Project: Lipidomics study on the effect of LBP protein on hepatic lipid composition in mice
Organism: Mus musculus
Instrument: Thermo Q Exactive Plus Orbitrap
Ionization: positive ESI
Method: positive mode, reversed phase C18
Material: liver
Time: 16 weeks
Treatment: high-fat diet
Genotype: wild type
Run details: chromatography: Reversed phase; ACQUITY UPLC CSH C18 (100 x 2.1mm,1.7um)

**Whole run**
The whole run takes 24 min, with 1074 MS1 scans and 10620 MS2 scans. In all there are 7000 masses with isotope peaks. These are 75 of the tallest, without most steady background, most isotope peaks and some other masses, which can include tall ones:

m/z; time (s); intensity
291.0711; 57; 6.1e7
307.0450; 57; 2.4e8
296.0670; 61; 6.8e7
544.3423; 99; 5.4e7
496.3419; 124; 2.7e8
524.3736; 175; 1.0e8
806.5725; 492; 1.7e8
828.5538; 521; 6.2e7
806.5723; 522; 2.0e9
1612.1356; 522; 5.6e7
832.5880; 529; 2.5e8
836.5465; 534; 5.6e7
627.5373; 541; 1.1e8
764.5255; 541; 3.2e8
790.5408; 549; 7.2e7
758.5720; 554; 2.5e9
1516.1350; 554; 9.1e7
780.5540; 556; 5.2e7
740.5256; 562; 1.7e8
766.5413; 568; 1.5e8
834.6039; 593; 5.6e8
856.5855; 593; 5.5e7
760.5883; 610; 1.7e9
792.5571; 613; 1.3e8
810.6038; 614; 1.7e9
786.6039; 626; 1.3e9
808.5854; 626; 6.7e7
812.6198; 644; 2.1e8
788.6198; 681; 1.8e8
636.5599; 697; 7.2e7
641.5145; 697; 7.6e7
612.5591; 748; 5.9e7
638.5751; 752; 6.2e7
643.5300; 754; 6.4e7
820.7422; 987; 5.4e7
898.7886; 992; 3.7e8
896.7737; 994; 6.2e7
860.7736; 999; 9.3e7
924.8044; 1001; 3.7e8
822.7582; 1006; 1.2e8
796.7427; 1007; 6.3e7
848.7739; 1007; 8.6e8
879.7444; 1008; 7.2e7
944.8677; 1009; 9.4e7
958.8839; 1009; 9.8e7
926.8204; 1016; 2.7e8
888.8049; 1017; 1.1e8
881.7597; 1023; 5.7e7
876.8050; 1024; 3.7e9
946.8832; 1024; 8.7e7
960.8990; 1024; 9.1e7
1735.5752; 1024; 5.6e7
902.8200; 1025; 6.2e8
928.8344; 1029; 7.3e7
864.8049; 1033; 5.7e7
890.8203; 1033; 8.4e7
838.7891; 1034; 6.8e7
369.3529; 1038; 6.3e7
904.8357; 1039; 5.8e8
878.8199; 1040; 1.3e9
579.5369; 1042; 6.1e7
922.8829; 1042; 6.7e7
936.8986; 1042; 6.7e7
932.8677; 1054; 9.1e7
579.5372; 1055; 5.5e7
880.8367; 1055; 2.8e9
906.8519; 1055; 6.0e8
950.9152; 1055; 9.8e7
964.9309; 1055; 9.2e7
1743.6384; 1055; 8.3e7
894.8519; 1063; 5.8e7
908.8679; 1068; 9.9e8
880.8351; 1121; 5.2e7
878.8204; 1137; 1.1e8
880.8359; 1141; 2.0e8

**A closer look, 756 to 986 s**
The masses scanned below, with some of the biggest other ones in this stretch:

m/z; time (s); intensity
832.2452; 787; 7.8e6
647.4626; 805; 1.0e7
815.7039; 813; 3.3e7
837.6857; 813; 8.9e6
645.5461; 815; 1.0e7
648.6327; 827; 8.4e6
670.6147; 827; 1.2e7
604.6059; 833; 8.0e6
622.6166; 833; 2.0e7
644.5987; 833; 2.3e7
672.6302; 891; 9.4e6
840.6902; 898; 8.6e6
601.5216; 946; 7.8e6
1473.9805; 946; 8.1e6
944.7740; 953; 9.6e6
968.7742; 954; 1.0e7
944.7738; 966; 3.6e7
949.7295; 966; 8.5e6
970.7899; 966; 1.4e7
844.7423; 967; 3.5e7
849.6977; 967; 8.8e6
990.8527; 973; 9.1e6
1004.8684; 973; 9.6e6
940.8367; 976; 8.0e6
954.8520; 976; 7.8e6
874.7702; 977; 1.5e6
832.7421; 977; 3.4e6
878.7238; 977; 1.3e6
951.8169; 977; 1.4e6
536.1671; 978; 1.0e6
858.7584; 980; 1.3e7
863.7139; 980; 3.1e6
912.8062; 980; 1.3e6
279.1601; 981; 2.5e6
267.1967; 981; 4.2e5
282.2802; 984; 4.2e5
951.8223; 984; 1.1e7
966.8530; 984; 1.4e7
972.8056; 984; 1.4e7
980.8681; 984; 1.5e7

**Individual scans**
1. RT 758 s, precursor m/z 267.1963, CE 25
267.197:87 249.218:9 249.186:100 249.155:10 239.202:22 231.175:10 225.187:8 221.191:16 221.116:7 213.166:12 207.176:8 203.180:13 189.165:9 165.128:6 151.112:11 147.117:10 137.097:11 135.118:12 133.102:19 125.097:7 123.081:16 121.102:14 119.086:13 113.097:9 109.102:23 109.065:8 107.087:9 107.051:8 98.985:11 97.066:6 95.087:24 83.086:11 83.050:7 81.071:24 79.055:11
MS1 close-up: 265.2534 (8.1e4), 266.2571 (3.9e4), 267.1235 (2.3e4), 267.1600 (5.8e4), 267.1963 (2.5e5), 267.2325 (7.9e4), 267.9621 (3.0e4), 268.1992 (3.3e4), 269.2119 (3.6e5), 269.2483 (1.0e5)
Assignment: The ion is C16H27O3+. Confidence 1.00.
Assigned peaks:
m/z 79.055 C6H7+
m/z 81.071 C6H9+
m/z 83.050 C5H7O+
m/z 83.086 C6H11+
m/z 95.087 C7H11+
m/z 97.066 C6H9O+
m/z 107.051 C7H7O+
m/z 107.087 C8H11+
m/z 109.065 C7H9O+
m/z 109.102 C8H13+
m/z 113.097 C7H13O+
m/z 119.086 C9H11+
m/z 121.102 C9H13+
m/z 123.081 C8H11O+
m/z 125.097 C8H13O+
m/z 133.102 C10H13+
m/z 135.118 C10H15+
m/z 137.097 C9H13O+
m/z 147.117 C11H15+
m/z 151.112 C10H15O+
m/z 165.128 C11H17O+
m/z 189.165 C14H21+ loss of C2H6O3
m/z 203.180 C15H23+ loss of CH2O2 + H2O
m/z 207.176 C14H23O+ loss of C2H4O2
m/z 213.166 C16H21+ loss of 3 H2O
m/z 225.187 C14H25O2+ loss of C2H2O
m/z 239.202 C15H27O2+ loss of CO
m/z 267.197 precursor

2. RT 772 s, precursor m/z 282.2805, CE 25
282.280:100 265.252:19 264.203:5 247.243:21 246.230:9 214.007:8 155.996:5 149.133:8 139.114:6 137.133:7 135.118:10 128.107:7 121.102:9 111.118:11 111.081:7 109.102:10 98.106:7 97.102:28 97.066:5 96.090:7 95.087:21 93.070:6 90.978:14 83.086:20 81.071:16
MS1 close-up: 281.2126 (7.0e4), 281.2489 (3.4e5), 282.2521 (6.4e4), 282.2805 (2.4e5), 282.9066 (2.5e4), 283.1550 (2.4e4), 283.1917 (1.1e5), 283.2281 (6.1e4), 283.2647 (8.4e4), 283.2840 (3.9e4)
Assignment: The ion is C18H36NO+. Confidence 1.00. Likely class: Fatty Acyls.
Assigned peaks:
m/z 81.071 C6H9+
m/z 83.086 C6H11+
m/z 93.070 C7H9+
m/z 95.087 C7H11+
m/z 97.066 C6H9O+
m/z 97.102 C7H13+
m/z 109.102 C8H13+
m/z 111.081 C7H11O+
m/z 111.118 C8H15+
m/z 121.102 C9H13+
m/z 128.107 C7H14NO+
m/z 135.118 C10H15+
m/z 137.133 C10H17+
m/z 139.114 C9H15O+
m/z 149.133 C11H17+
m/z 282.280 precursor

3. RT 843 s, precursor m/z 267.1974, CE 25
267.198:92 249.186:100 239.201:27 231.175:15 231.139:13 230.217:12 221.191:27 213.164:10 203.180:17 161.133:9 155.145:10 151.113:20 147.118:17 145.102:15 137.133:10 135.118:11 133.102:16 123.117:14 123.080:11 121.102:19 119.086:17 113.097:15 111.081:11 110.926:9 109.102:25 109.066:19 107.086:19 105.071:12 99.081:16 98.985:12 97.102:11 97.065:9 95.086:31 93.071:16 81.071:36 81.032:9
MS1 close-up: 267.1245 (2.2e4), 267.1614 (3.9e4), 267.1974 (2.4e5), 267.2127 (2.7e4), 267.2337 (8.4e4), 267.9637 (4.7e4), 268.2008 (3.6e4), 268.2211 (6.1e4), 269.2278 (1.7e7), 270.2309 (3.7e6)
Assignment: The ion is C16H27O3+. Confidence 1.00.
Assigned peaks:
m/z 81.071 C6H9+
m/z 93.071 C7H9+
m/z 95.086 C7H11+
m/z 97.065 C6H9O+
m/z 97.102 C7H13+
m/z 99.081 C6H11O+
m/z 105.071 C8H9+
m/z 107.086 C8H11+
m/z 109.066 C7H9O+
m/z 109.102 C8H13+
m/z 111.081 C7H11O+
m/z 113.097 C7H13O+
m/z 119.086 C9H11+
m/z 121.102 C9H13+
m/z 123.117 C9H15+
m/z 133.102 C10H13+
m/z 135.118 C10H15+
m/z 137.133 C10H17+
m/z 145.102 C11H13+
m/z 147.118 C11H15+
m/z 151.113 C10H15O+
m/z 155.145 C10H19O+
m/z 203.180 C15H23+ loss of CH2O2 + H2O
m/z 221.191 C15H25O+ loss of CH2O2
m/z 249.186 C16H25O2+ loss of H2O
m/z 267.198 precursor

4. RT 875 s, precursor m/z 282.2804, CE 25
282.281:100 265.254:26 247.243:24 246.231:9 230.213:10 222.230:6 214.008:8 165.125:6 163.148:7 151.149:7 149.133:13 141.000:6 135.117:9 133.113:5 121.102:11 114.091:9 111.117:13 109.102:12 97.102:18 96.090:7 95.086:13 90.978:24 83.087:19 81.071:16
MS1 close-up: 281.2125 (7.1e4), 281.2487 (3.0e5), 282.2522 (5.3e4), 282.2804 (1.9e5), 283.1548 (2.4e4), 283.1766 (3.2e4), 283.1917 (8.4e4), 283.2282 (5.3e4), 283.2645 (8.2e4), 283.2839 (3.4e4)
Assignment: The ion is C18H36NO+. Confidence 0.99.
Assigned peaks:
m/z 81.071 C6H9+
m/z 83.087 C6H11+
m/z 95.086 C7H11+
m/z 97.102 C7H13+
m/z 109.102 C8H13+
m/z 111.117 C8H15+
m/z 114.091 C6H12NO+
m/z 121.102 C9H13+
m/z 135.117 C10H15+
m/z 149.133 C11H17+
m/z 151.149 C11H19+
m/z 247.243 C18H31+ loss of H2O + NH3
m/z 282.281 precursor

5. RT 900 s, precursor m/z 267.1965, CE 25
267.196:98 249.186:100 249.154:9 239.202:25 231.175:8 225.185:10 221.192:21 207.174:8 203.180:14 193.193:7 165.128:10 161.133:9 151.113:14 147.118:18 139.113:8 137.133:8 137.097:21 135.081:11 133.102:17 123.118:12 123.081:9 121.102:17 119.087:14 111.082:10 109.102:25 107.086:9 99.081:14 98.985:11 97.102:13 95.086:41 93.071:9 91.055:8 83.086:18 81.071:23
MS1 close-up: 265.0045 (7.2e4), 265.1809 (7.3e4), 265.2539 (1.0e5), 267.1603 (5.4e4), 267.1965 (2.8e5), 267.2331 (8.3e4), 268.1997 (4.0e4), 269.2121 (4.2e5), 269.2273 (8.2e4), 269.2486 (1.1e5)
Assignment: The ion is C16H27O3+. Confidence 1.00.
Assigned peaks:
m/z 81.071 C6H9+
m/z 83.086 C6H11+
m/z 91.055 C7H7+
m/z 93.071 C7H9+
m/z 95.086 C7H11+
m/z 97.102 C7H13+
m/z 99.081 C6H11O+
m/z 107.086 C8H11+
m/z 109.102 C8H13+
m/z 111.082 C7H11O+
m/z 119.087 C9H11+
m/z 121.102 C9H13+
m/z 123.081 C8H11O+
m/z 123.118 C9H15+
m/z 133.102 C10H13+
m/z 135.081 C9H11O+
m/z 137.097 C9H13O+
m/z 137.133 C10H17+
m/z 139.113 C9H15O+
m/z 147.118 C11H15+
m/z 151.113 C10H15O+
m/z 161.133 C12H17+
m/z 165.128 C11H17O+
m/z 221.192 C15H25O+ loss of CH2O2
m/z 239.202 C15H27O2+ loss of CO
m/z 267.196 precursor

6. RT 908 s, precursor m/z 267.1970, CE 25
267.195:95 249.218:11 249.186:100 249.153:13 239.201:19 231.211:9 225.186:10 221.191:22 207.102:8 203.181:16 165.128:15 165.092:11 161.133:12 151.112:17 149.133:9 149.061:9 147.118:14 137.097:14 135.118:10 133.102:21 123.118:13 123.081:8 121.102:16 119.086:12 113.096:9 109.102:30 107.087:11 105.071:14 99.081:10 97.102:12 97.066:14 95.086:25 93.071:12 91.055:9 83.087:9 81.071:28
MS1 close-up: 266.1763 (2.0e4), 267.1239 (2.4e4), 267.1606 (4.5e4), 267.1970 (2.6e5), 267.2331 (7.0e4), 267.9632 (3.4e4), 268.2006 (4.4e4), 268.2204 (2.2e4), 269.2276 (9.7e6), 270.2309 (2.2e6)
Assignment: Precursor loses CH2O2 to 221.191, CH2O2 + H2O to 203.181. Low-mass fragments fit 161.133 C12H17+, 147.118 C11H15+, 137.097 C9H13O+, 135.118 C10H15+, 123.118 C9H15+, 119.086 C9H11+, 109.102 C8H13+, 107.087 C8H11+, 105.071 C8H9+, 99.081 C6H11O+, 97.102 C7H13+, 97.066 C6H9O+, 95.086 C7H11+, 93.071 C7H9+, 91.055 C7H7+, 83.087 C6H11+, 81.071 C6H9+.

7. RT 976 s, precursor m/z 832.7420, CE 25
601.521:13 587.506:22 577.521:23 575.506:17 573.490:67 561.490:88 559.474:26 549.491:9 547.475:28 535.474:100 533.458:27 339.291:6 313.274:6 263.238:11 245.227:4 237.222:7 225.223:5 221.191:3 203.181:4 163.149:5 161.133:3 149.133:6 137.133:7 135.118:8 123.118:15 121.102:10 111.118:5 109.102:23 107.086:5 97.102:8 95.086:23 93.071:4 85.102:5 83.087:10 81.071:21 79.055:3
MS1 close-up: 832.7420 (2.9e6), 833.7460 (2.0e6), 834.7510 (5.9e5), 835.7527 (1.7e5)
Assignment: [M+NH4]+ of TG 49:3, C52H94O6 (rule-based lipid annotation). Sum composition; the individual chains are not resolved.
Assigned peaks:
m/z 81.071 C6H9+
m/z 83.087 C6H11+
m/z 85.102 C6H13+
m/z 95.086 C7H11+
m/z 97.102 C7H13+
m/z 107.086 C8H11+
m/z 109.102 C8H13+
m/z 111.118 C8H15+
m/z 121.102 C9H13+
m/z 123.118 C9H15+
m/z 135.118 C10H15+
m/z 137.133 C10H17+
m/z 149.133 C11H17+
m/z 163.149 C12H19+
m/z 225.223 C15H29O+
m/z 339.291 C21H39O3+
m/z 547.475 C35H63O4+
m/z 549.491 C35H65O4+
m/z 575.506 C37H67O4+

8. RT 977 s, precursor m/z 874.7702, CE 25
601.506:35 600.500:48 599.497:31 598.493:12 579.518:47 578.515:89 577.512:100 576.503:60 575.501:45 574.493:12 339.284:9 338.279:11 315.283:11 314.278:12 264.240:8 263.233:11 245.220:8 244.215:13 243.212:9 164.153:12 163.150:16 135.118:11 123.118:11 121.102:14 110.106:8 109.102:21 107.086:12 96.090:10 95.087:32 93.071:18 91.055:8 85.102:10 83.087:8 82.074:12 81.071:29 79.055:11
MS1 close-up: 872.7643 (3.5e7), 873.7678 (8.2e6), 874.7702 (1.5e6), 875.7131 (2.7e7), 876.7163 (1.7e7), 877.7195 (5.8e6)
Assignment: Low-mass fragments fit 163.150 C12H19+, 135.118 C10H15+, 123.118 C9H15+, 121.102 C9H13+, 109.102 C8H13+, 107.086 C8H11+, 95.087 C7H11+, 93.071 C7H9+, 91.055 C7H7+, 85.102 C6H13+, 83.087 C6H11+, 81.071 C6H9+, 79.055 C6H7+.

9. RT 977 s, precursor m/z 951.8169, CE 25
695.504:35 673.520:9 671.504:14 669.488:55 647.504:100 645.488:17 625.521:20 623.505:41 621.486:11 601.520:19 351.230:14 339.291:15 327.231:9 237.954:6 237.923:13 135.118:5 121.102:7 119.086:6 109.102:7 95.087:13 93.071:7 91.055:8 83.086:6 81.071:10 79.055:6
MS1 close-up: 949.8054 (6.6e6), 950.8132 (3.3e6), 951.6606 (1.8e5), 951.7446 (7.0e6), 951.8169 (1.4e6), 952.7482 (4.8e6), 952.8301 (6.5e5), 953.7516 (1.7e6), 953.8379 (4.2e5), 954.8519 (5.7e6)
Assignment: Best ion formula, uncertain: C60H107N2O6+. This ion alone may not settle the call. Confidence 0.84. The spectrum may be mixed.
Assigned peaks:
m/z 79.055 C6H7+
m/z 81.071 C6H9+
m/z 83.086 C6H11+
m/z 91.055 C7H7+
m/z 93.071 C7H9+
m/z 95.087 C7H11+
m/z 109.102 C8H13+
m/z 119.086 C9H11+
m/z 121.102 C9H13+
m/z 135.118 C10H15+
m/z 327.231 C17H31N2O4+
m/z 351.230 C19H31N2O4+
m/z 601.520 C34H69N2O6+
m/z 623.505 C36H67N2O6+
m/z 625.521 C36H69N2O6+
m/z 645.488 C38H65N2O6+
m/z 647.504 C38H67N2O6+
m/z 669.488 C40H65N2O6+
m/z 671.504 C40H67N2O6+
m/z 673.520 C40H69N2O6+

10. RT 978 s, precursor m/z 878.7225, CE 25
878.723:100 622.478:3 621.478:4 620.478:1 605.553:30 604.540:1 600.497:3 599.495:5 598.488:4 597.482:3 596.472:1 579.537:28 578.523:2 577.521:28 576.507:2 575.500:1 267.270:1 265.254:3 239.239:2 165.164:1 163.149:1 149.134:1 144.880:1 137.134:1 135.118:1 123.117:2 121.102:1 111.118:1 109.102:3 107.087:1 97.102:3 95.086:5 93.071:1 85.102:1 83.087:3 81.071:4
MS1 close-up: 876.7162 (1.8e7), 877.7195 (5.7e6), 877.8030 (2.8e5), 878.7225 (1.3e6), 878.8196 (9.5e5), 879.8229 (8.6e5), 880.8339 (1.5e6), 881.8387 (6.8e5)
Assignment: The ion is C54H97NNaO6+. This ion alone may not settle the call. Confidence 0.92.
Assigned peaks:
m/z 81.071 C6H9+
m/z 83.087 C6H11+
m/z 95.086 C7H11+
m/z 97.102 C7H13+
m/z 109.102 C8H13+
m/z 111.118 C8H15+
m/z 121.102 C9H13+
m/z 123.117 C9H15+
m/z 135.118 C10H15+
m/z 137.134 C10H17+
m/z 239.239 C16H31O+
m/z 267.270 C18H35O+
m/z 577.521 C35H70NaO4+
m/z 579.537 C35H72NaO4+
m/z 598.488 C38H64NO4+
m/z 621.478 C38H64NNaO4+•
m/z 878.723 precursor

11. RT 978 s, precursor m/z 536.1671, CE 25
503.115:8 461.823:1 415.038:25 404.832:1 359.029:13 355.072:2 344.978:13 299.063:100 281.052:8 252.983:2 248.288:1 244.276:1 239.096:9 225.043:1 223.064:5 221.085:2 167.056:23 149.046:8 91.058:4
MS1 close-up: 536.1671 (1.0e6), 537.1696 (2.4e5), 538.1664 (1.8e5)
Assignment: Likely siloxane background ion. Confidence 0.95.

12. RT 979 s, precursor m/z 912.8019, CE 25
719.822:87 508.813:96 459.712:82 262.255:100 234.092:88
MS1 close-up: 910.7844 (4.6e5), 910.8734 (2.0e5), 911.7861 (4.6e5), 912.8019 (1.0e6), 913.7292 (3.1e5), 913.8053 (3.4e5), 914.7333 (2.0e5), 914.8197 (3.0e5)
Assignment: Best ion formula, uncertain: C58H106NO6+. A better scan would help confirm this.

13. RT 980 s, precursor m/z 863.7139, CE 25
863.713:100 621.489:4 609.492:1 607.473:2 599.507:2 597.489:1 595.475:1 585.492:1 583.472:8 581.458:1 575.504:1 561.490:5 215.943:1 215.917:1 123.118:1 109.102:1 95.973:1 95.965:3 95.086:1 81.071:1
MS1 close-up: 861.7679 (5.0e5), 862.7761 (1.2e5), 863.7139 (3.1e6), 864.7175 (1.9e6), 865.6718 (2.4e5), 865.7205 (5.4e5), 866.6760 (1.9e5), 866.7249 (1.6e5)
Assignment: The ion is C54H96NaO6+. Confidence 0.99. Likely class: Glycerolipids.
Assigned peaks:
m/z 81.071 C6H9+
m/z 95.086 C7H11+
m/z 109.102 C8H13+
m/z 123.118 C9H15+
m/z 575.504 C35H68NaO4+
m/z 581.458 C36H62NaO4+
m/z 595.475 C37H64NaO4+
m/z 597.489 C37H66NaO4+
m/z 607.473 C38H64NaO4+
m/z 621.489 C39H66NaO4+
m/z 863.713 precursor

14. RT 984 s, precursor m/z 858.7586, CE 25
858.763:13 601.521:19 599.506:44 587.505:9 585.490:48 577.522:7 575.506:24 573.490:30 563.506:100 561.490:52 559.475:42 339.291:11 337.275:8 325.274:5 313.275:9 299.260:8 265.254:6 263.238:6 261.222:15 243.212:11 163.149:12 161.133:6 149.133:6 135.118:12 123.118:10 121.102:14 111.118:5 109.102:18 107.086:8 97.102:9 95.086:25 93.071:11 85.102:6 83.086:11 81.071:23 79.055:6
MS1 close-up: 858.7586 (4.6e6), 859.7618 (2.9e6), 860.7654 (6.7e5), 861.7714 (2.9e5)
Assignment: [M+NH4]+ of TG 51:4, C54H96O6 (rule-based lipid annotation).
Assigned peaks:
m/z 79.055 C6H7+
m/z 81.071 C6H9+
m/z 83.086 C6H11+
m/z 85.102 C6H13+
m/z 93.071 C7H9+
m/z 95.086 C7H11+
m/z 97.102 C7H13+
m/z 107.086 C8H11+
m/z 109.102 C8H13+
m/z 111.118 C8H15+
m/z 121.102 C9H13+
m/z 123.118 C9H15+
m/z 135.118 C10H15+
m/z 149.133 C11H17+
m/z 161.133 C12H17+
m/z 163.149 C12H19+
m/z 243.212 C18H27+
m/z 263.238 C18H31O+
m/z 299.260 C18H35O3+
m/z 339.291 C21H39O3+
m/z 559.475 C36H63O4+
m/z 573.490 C37H65O4+
m/z 577.522 C37H69O4+
m/z 599.506 C39H67O4+
m/z 858.763 precursor

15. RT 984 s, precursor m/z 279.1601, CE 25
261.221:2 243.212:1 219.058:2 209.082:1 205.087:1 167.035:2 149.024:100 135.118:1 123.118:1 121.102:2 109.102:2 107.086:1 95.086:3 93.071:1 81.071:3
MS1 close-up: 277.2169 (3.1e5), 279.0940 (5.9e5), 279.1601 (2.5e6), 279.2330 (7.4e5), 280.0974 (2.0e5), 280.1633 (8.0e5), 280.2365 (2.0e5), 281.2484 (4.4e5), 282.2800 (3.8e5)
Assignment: The ion is C16H23O4+. Confidence 1.00. Likely class: Benzene and substituted derivatives.
Assigned peaks:
m/z 149.024 C8H5O3+

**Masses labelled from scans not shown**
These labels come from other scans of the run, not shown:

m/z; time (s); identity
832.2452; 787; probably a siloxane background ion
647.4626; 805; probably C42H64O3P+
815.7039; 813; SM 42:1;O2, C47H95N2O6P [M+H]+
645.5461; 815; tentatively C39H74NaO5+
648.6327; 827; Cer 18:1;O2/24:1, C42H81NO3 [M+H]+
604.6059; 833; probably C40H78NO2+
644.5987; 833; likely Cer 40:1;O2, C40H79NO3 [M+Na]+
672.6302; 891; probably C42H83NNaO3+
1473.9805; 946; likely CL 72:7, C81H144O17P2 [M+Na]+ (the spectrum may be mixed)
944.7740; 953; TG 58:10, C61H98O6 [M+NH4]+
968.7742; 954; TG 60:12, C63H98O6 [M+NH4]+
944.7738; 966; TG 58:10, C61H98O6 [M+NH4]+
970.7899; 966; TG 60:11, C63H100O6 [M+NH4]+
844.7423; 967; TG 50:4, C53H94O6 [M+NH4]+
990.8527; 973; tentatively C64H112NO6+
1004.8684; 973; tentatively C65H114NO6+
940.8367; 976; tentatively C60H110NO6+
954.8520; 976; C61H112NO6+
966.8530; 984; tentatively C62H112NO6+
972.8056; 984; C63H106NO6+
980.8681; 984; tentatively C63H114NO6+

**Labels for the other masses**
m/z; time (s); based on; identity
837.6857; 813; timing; probably [M+Na]+ of the molecule that gives 815.7039 (SM 42:1;O2)
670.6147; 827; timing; probably [M+Na]+ of the molecule that gives 648.6327 (Cer 18:1;O2/24:1)
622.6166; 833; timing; probably [M+H]+ of the molecule that gives 644.5987 (likely Cer 40:1;O2)
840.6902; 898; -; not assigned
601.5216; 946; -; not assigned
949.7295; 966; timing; probably [M+Na]+ of the molecule that gives 944.7738 (TG 58:10)
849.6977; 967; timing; probably [M+Na]+ of the molecule that gives 844.7423 (TG 50:4)
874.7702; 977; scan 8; not assigned
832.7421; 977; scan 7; TG 49:3, C52H94O6 [M+NH4]+
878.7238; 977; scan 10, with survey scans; probably an isotope peak of 875.7131, and not the ion that its scan alone suggests
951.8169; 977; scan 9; tentatively C60H107N2O6+ (the spectrum may be mixed)
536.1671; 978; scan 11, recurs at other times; probably a siloxane background ion (perhaps background, or a peak's tail)
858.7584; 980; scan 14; TG 51:4, C54H96O6 [M+NH4]+
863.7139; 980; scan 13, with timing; probably [M+Na]+ of the molecule that gives 858.7584 (TG 51:4)
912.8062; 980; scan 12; tentatively C58H106NO6+
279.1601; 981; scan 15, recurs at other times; C16H23O4+ (perhaps background, or a peak's tail)
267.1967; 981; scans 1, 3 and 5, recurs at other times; C16H27O3+ (perhaps background, or a peak's tail)
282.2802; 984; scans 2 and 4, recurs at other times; C18H36NO+ (perhaps background, or a peak's tail)
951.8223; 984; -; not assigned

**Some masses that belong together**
- At 813 s, 2 masses probably come from one molecule, SM 42:1;O2 (C47H95N2O6P): 815.7039 [M+H]+ and 837.6857 [M+Na]+.
- At 827 s, 2 masses probably come from one molecule, Cer 18:1;O2/24:1 (C42H81NO3): 648.6327 [M+H]+ and 670.6147 [M+Na]+.
- At 833 s, 2 masses probably come from one molecule, likely Cer 40:1;O2 (C40H79NO3): 644.5987 [M+Na]+ and 622.6166 [M+H]+.
- At 966 s, 2 masses probably come from one molecule, TG 58:10 (C61H98O6): 944.7738 [M+NH4]+ and 949.7295 [M+Na]+.
- At 967 s, 2 masses probably come from one molecule, TG 50:4 (C53H94O6): 844.7423 [M+NH4]+ and 849.6977 [M+Na]+.
- At 980 s, 2 masses probably come from one molecule, TG 51:4 (C54H96O6): 858.7584 [M+NH4]+ and 863.7139 [M+Na]+.